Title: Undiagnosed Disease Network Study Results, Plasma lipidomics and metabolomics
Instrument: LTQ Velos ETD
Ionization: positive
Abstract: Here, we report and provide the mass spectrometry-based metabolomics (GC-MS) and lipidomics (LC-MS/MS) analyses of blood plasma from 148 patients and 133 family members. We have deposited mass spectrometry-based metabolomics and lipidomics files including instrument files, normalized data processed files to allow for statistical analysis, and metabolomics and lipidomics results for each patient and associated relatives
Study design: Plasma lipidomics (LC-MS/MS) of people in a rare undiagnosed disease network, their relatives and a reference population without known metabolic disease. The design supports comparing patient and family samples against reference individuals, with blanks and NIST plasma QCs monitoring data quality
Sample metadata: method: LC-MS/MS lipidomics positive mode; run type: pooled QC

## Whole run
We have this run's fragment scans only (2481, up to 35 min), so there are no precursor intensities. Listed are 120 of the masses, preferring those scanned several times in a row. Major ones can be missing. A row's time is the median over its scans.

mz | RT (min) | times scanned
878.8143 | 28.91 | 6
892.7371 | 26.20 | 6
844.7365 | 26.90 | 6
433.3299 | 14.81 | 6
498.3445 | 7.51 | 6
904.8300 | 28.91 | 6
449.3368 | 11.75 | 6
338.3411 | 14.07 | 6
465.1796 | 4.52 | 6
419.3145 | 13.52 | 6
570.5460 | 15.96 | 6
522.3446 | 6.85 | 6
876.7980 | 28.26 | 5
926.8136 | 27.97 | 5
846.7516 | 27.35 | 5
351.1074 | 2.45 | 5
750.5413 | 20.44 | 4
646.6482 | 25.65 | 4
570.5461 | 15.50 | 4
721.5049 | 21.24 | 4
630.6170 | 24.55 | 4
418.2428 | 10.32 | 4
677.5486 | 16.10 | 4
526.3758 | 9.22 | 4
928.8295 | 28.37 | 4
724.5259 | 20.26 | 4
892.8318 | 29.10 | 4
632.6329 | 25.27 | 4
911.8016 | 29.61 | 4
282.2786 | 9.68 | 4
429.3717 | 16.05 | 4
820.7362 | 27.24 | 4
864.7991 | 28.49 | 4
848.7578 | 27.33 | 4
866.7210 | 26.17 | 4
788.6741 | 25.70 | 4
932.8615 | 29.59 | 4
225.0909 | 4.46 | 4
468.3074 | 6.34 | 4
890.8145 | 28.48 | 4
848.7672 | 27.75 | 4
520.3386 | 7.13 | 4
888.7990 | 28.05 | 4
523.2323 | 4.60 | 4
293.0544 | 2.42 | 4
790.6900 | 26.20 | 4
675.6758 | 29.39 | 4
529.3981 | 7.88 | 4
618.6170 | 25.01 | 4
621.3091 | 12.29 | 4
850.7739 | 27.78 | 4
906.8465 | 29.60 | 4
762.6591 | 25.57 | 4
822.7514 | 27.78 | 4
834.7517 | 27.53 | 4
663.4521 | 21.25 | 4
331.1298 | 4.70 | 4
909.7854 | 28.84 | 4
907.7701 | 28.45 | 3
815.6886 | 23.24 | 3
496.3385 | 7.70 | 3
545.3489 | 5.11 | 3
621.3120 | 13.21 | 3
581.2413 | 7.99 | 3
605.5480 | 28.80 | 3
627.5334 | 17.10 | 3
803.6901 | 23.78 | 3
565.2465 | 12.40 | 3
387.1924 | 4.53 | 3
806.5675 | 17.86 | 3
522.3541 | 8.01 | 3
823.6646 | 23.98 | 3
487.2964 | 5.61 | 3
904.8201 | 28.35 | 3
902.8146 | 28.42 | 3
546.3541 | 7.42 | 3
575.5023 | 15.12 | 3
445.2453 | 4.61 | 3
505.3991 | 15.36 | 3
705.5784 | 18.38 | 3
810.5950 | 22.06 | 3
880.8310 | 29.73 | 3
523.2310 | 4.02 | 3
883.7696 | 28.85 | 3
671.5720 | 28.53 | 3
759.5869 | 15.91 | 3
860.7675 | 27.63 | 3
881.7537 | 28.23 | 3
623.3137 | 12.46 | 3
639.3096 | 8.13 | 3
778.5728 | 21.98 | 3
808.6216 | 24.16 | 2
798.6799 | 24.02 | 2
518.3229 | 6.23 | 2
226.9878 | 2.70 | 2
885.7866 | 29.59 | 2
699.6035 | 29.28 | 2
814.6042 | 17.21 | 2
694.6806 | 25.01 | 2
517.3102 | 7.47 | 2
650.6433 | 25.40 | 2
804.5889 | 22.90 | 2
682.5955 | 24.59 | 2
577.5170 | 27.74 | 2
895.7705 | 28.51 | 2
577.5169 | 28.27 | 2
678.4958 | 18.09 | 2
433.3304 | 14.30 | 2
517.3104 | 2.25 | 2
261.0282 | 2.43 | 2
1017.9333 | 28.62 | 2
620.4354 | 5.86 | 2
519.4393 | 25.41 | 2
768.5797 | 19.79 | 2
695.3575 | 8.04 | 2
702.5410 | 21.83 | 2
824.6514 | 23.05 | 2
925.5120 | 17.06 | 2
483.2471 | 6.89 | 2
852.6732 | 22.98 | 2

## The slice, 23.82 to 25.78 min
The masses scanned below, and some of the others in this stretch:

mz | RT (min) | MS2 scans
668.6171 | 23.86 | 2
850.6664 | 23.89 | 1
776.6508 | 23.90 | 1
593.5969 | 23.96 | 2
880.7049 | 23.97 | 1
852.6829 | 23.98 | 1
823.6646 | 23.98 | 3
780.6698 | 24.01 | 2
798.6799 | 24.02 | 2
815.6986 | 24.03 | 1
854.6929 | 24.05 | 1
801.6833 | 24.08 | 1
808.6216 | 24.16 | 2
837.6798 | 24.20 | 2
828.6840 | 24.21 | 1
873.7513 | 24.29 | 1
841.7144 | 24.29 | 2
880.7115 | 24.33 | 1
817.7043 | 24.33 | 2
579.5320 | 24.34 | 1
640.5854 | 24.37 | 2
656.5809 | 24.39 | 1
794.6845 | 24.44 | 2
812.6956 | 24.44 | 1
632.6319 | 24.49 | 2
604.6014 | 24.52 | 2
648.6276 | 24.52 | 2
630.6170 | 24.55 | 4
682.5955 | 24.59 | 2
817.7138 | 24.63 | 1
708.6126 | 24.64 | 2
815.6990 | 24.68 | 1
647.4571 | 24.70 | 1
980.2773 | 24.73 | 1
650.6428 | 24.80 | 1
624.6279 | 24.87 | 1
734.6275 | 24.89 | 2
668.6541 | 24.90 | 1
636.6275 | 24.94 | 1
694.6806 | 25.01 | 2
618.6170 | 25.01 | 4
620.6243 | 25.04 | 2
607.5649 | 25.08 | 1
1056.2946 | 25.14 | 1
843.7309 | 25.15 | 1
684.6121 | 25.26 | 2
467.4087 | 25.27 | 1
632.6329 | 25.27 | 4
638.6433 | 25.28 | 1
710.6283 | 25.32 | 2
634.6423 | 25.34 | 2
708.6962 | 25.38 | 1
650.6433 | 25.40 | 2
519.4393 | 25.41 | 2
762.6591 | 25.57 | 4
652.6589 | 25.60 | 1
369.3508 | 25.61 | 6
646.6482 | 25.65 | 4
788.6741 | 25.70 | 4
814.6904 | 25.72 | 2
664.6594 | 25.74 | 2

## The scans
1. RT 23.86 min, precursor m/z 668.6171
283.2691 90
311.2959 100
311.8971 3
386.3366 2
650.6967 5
The ion is C41H82NO5+.

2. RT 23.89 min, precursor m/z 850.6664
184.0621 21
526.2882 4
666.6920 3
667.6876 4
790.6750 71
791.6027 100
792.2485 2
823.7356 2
Tentative composition C50H93NO7P+. A better scan would help confirm this.

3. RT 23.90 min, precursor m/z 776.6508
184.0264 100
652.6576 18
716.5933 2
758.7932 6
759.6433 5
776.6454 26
Tentative composition C44H91NO7P+. A better scan would help confirm this. Much of the strong signal is not assigned to this ion.

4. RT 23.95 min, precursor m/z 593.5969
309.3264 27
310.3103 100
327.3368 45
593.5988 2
Likely CCCCCCCCCCCCCCCCCC(=O)NCCNC(=O)CCCCCCCCCCCCCCCCC or a close isomer (C38H76N2O2, [M+H]+). Class: Fatty Acyls.
Assigned peaks:
  593.5988 = C38H77N2O2+ precursor
  327.3368 = C20H43N2O+
  310.3103 = C20H40NO+
  309.3264 = C20H41N2+

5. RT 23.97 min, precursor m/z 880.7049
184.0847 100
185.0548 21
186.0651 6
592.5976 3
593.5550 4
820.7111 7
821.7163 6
Tentative composition C52H97NO7P+. The selected precursor is its M+2 isotope peak.

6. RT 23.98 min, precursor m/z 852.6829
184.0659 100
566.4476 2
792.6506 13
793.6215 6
Tentative composition C50H95NO7P+. A better scan would help confirm this.

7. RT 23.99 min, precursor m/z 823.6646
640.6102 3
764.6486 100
The ion is C46H93N2NaO6P+. A better scan would help confirm this.

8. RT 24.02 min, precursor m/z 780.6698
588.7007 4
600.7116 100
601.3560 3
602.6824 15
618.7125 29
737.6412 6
The ion is C47H90NO7+. A better scan would help confirm this. Much of the strong signal is not assigned to this ion.

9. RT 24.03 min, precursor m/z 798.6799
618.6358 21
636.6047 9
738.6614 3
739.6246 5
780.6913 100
Tentative composition C47H92NO8+. Much of the strong signal is not assigned to this ion.

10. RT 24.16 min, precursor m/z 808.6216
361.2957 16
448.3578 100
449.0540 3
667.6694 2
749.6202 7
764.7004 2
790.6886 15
The ion is C47H87NO7P+. A better scan would help confirm this.

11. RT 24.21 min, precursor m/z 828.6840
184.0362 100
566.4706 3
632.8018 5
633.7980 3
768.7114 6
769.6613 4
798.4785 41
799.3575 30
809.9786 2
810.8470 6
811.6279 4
Lipid PC O-40:2 (C48H94NO7P, [M+H]+); chains and positions are not fixed. A better scan would help confirm this.
Assigned peaks:
  184.0362 = C4H11NO5P+

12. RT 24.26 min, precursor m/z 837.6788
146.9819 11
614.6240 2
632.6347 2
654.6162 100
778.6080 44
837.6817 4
Probably SM 42:1;O2, C47H95N2O6P, as [M+Na]+.
Assigned peaks:
  837.6817 = C47H95N2NaO6P+ precursor
  778.6080 = C44H86NNaO6P+ loss of C3H9N
  146.9819 = C2H5NaO4P+

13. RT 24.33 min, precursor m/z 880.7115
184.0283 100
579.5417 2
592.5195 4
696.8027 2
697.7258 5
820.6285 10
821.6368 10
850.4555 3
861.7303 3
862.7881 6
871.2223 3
Tentative composition C52H99NO7P+. A better scan would help confirm this.
Assigned peaks:
  184.0283 = C8H9O3P+•

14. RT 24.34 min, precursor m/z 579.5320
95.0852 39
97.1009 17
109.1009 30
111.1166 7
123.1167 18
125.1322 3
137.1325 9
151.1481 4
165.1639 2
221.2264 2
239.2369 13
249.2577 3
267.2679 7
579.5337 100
Tentative composition C37H71O4+.
Assigned peaks:
  579.5337 = C37H71O4+ precursor
  267.2679 = C18H35O+
  249.2577 = C18H33+
  239.2369 = C16H31O+
  221.2264 = C16H29+
  165.1639 = C12H21+
  151.1481 = C11H19+
  137.1325 = C10H17+
  125.1322 = C9H17+
  123.1167 = C9H15+
  111.1166 = C8H15+
  109.1009 = C8H13+
  97.1009 = C7H13+
  95.0852 = C7H11+

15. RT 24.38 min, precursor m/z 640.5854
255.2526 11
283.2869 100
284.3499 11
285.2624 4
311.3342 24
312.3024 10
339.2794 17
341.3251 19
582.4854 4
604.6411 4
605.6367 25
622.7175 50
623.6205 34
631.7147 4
Tentative composition C39H78NO5+.

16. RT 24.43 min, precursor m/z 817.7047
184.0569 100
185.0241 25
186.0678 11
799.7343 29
Tentative composition C47H96N2O6P+. The selected precursor is its M+2 isotope peak.

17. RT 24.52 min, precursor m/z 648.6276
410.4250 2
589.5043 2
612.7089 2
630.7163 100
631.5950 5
Tentative composition C42H82NO3+. Another ion of the same compound would help confirm this. Much of the strong signal is not assigned to this ion.

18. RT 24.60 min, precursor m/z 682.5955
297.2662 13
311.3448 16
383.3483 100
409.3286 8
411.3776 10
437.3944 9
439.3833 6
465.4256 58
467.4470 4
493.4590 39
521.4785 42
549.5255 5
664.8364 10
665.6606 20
The ion is C41H80NO6+. A better scan would help confirm this.

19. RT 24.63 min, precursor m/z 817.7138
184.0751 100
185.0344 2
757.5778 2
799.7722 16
Probably SM 42:0;O2, C47H97N2O6P, as [M+H]+.
Assigned peaks:
  184.0751 = C12H10NO+

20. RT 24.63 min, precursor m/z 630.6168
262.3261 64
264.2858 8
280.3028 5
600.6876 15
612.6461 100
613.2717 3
The ion is C42H80NO2+. A better scan would help confirm this. Much of the strong signal is not assigned to this ion.

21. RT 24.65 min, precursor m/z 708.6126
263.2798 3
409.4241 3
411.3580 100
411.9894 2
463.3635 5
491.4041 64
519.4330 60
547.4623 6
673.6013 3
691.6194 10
The ion is C43H82NO6+.

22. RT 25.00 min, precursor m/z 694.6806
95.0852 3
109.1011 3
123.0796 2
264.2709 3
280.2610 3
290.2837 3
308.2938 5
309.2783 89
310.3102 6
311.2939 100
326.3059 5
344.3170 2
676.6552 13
Tentative formulas, best first: C43H88N3O3+, score 0.59. Top candidate: [M+H]+ of C43H87N3O3. Under C43H88N3O3+: assigned ions: 326.3059 C20H40NO2+, 311.2939 C20H39O2+, 310.3102 C20H40NO+, 309.2783 C20H37O2+, 308.2938 C20H38NO+. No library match.

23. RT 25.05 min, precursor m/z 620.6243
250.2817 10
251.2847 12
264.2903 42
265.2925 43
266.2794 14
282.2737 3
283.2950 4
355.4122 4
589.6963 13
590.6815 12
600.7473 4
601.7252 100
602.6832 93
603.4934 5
Tentative composition C41H80NO2+. The selected precursor is its M+2 isotope peak.

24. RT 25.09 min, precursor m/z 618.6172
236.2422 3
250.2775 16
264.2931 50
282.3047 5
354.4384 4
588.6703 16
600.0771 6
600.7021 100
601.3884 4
The ion is C41H80NO2+. A better scan would help confirm this. Much of the strong signal is not assigned to this ion.

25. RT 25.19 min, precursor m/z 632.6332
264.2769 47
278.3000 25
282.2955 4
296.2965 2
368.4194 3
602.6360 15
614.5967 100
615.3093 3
Tentatively the lipid Cer 42:1;O2 (C42H83NO3, [M+H-H2O]+). A better scan would help confirm this.
Assigned peaks:
  614.5967 = C42H78O2+•

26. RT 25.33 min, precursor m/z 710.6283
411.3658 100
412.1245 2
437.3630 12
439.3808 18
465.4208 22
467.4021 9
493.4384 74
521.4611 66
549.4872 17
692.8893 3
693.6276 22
The ion is C43H84NO6+. A better scan would help confirm this.

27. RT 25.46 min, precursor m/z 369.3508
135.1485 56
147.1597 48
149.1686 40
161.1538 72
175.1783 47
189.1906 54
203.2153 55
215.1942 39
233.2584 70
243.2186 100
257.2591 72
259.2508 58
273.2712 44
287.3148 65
Fragments with one fitting formula: 161.1538 C9H21O2+, 147.1597 C6H19N4+. No confident formula. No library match.

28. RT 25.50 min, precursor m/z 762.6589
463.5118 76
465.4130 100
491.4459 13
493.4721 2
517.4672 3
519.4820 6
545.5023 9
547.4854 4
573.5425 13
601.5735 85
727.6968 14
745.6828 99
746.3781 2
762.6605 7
Tentative composition C47H88NO6+. A better scan would help confirm this.

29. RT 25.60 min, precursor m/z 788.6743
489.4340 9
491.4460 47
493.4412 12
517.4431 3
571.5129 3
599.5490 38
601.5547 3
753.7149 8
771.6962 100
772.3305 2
Tentative composition C49H90NO6+. A better scan would help confirm this. Much of the strong signal is not assigned to this ion.

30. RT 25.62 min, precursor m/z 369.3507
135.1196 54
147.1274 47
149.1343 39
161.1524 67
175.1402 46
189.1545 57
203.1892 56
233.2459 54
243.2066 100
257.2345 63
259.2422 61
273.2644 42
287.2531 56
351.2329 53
Tentative composition C27H45+. A better scan would help confirm this. Much of the strong signal is not assigned to this ion.

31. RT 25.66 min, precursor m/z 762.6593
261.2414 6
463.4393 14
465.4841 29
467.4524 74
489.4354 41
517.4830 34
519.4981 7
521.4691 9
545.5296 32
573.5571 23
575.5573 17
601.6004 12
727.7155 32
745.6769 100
The ion is C47H88NO6+. A better scan would help confirm this.

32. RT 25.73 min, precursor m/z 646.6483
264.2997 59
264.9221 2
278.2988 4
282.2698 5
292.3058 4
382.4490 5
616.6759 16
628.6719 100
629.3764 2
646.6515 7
Tentative composition C43H84NO2+. A better scan would help confirm this. Much of the strong signal is not assigned to this ion.

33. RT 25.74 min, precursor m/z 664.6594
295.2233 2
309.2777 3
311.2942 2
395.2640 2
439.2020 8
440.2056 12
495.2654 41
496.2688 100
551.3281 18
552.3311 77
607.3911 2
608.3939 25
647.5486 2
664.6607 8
Tentative composition C43H86NO3+. Much of the strong signal is not assigned to this ion.

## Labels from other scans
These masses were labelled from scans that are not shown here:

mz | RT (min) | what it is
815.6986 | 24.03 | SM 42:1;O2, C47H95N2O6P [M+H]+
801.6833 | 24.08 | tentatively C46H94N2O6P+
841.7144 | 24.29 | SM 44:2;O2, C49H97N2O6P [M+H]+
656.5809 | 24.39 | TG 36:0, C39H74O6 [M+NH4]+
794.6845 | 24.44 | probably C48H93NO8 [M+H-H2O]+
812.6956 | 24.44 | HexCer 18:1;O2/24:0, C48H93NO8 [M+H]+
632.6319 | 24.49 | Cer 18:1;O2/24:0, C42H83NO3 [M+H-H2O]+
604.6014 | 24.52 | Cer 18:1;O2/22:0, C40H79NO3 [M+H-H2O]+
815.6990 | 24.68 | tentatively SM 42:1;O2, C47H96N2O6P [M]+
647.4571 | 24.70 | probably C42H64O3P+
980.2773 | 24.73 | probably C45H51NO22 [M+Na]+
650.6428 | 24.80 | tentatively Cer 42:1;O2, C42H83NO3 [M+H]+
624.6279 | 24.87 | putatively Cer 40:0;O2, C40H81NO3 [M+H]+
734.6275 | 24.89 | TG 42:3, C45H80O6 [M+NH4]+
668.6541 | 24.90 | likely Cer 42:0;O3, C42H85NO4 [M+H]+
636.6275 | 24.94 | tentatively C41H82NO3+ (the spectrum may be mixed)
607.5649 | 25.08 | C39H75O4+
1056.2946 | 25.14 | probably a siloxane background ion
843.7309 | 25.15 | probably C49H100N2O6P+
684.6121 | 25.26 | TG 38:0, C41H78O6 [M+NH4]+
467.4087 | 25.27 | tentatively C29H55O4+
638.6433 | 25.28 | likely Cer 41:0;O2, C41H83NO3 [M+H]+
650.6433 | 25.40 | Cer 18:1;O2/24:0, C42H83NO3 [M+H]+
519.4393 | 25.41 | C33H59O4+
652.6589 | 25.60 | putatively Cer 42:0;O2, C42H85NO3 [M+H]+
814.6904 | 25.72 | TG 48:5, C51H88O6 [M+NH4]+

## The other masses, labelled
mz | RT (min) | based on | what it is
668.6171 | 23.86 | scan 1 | probably C41H82NO5+
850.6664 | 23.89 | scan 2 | tentatively C50H93NO7P+
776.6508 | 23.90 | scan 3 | tentatively C44H91NO7P+ (the spectrum may be mixed)
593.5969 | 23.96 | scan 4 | likely CCCCCCCCCCCCCCCCCC(=O)NCCNC(=O)CCCCCCCCCCCCCCCCC or an isomer, C38H76N2O2 [M+H]+, usually a lab contaminant
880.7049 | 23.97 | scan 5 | perhaps an isotope peak of C52H97NO7P+
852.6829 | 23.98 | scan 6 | tentatively C50H95NO7P+
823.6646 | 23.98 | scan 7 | probably C46H93N2NaO6P+
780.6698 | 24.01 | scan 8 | probably C47H90NO7+ (the spectrum may be mixed)
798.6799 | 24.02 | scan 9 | tentatively C47H92NO8+ (the spectrum may be mixed)
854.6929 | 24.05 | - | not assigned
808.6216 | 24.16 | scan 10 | probably C47H87NO7P+
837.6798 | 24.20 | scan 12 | likely SM 42:1;O2, C47H95N2O6P [M+Na]+
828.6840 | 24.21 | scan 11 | likely PC O-40:2, C48H94NO7P [M+H]+
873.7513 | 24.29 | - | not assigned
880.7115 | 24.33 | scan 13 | tentatively C52H99NO7P+
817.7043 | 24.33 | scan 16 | perhaps an isotope peak of C47H96N2O6P+
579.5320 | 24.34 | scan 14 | tentatively C37H71O4+
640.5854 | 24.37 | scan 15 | tentatively C39H78NO5+
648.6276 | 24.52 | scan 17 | tentatively C42H82NO3+ (the spectrum may be mixed)
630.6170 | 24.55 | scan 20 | probably C42H80NO2+ (the spectrum may be mixed)
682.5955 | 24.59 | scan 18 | probably C41H80NO6+
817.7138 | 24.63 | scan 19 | likely SM 42:0;O2, C47H97N2O6P [M+H]+
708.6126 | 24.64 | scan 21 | probably C43H82NO6+
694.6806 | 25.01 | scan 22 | not assigned
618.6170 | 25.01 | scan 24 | probably C41H80NO2+ (the spectrum may be mixed)
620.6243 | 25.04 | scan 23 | perhaps an isotope peak of C41H80NO2+
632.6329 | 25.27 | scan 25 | tentatively Cer 42:1;O2, C42H83NO3 [M+H-H2O]+
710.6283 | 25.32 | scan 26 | probably C43H84NO6+
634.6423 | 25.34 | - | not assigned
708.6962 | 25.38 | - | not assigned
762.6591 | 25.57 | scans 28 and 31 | tentatively C47H88NO6+
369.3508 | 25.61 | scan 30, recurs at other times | tentatively C27H45+ (the spectrum may be mixed) (perhaps background, or a peak's tail)
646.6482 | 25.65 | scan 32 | tentatively C43H84NO2+ (the spectrum may be mixed)
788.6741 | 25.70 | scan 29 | tentatively C49H90NO6+ (the spectrum may be mixed)
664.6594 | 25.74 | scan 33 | tentatively C43H86NO3+ (the spectrum may be mixed)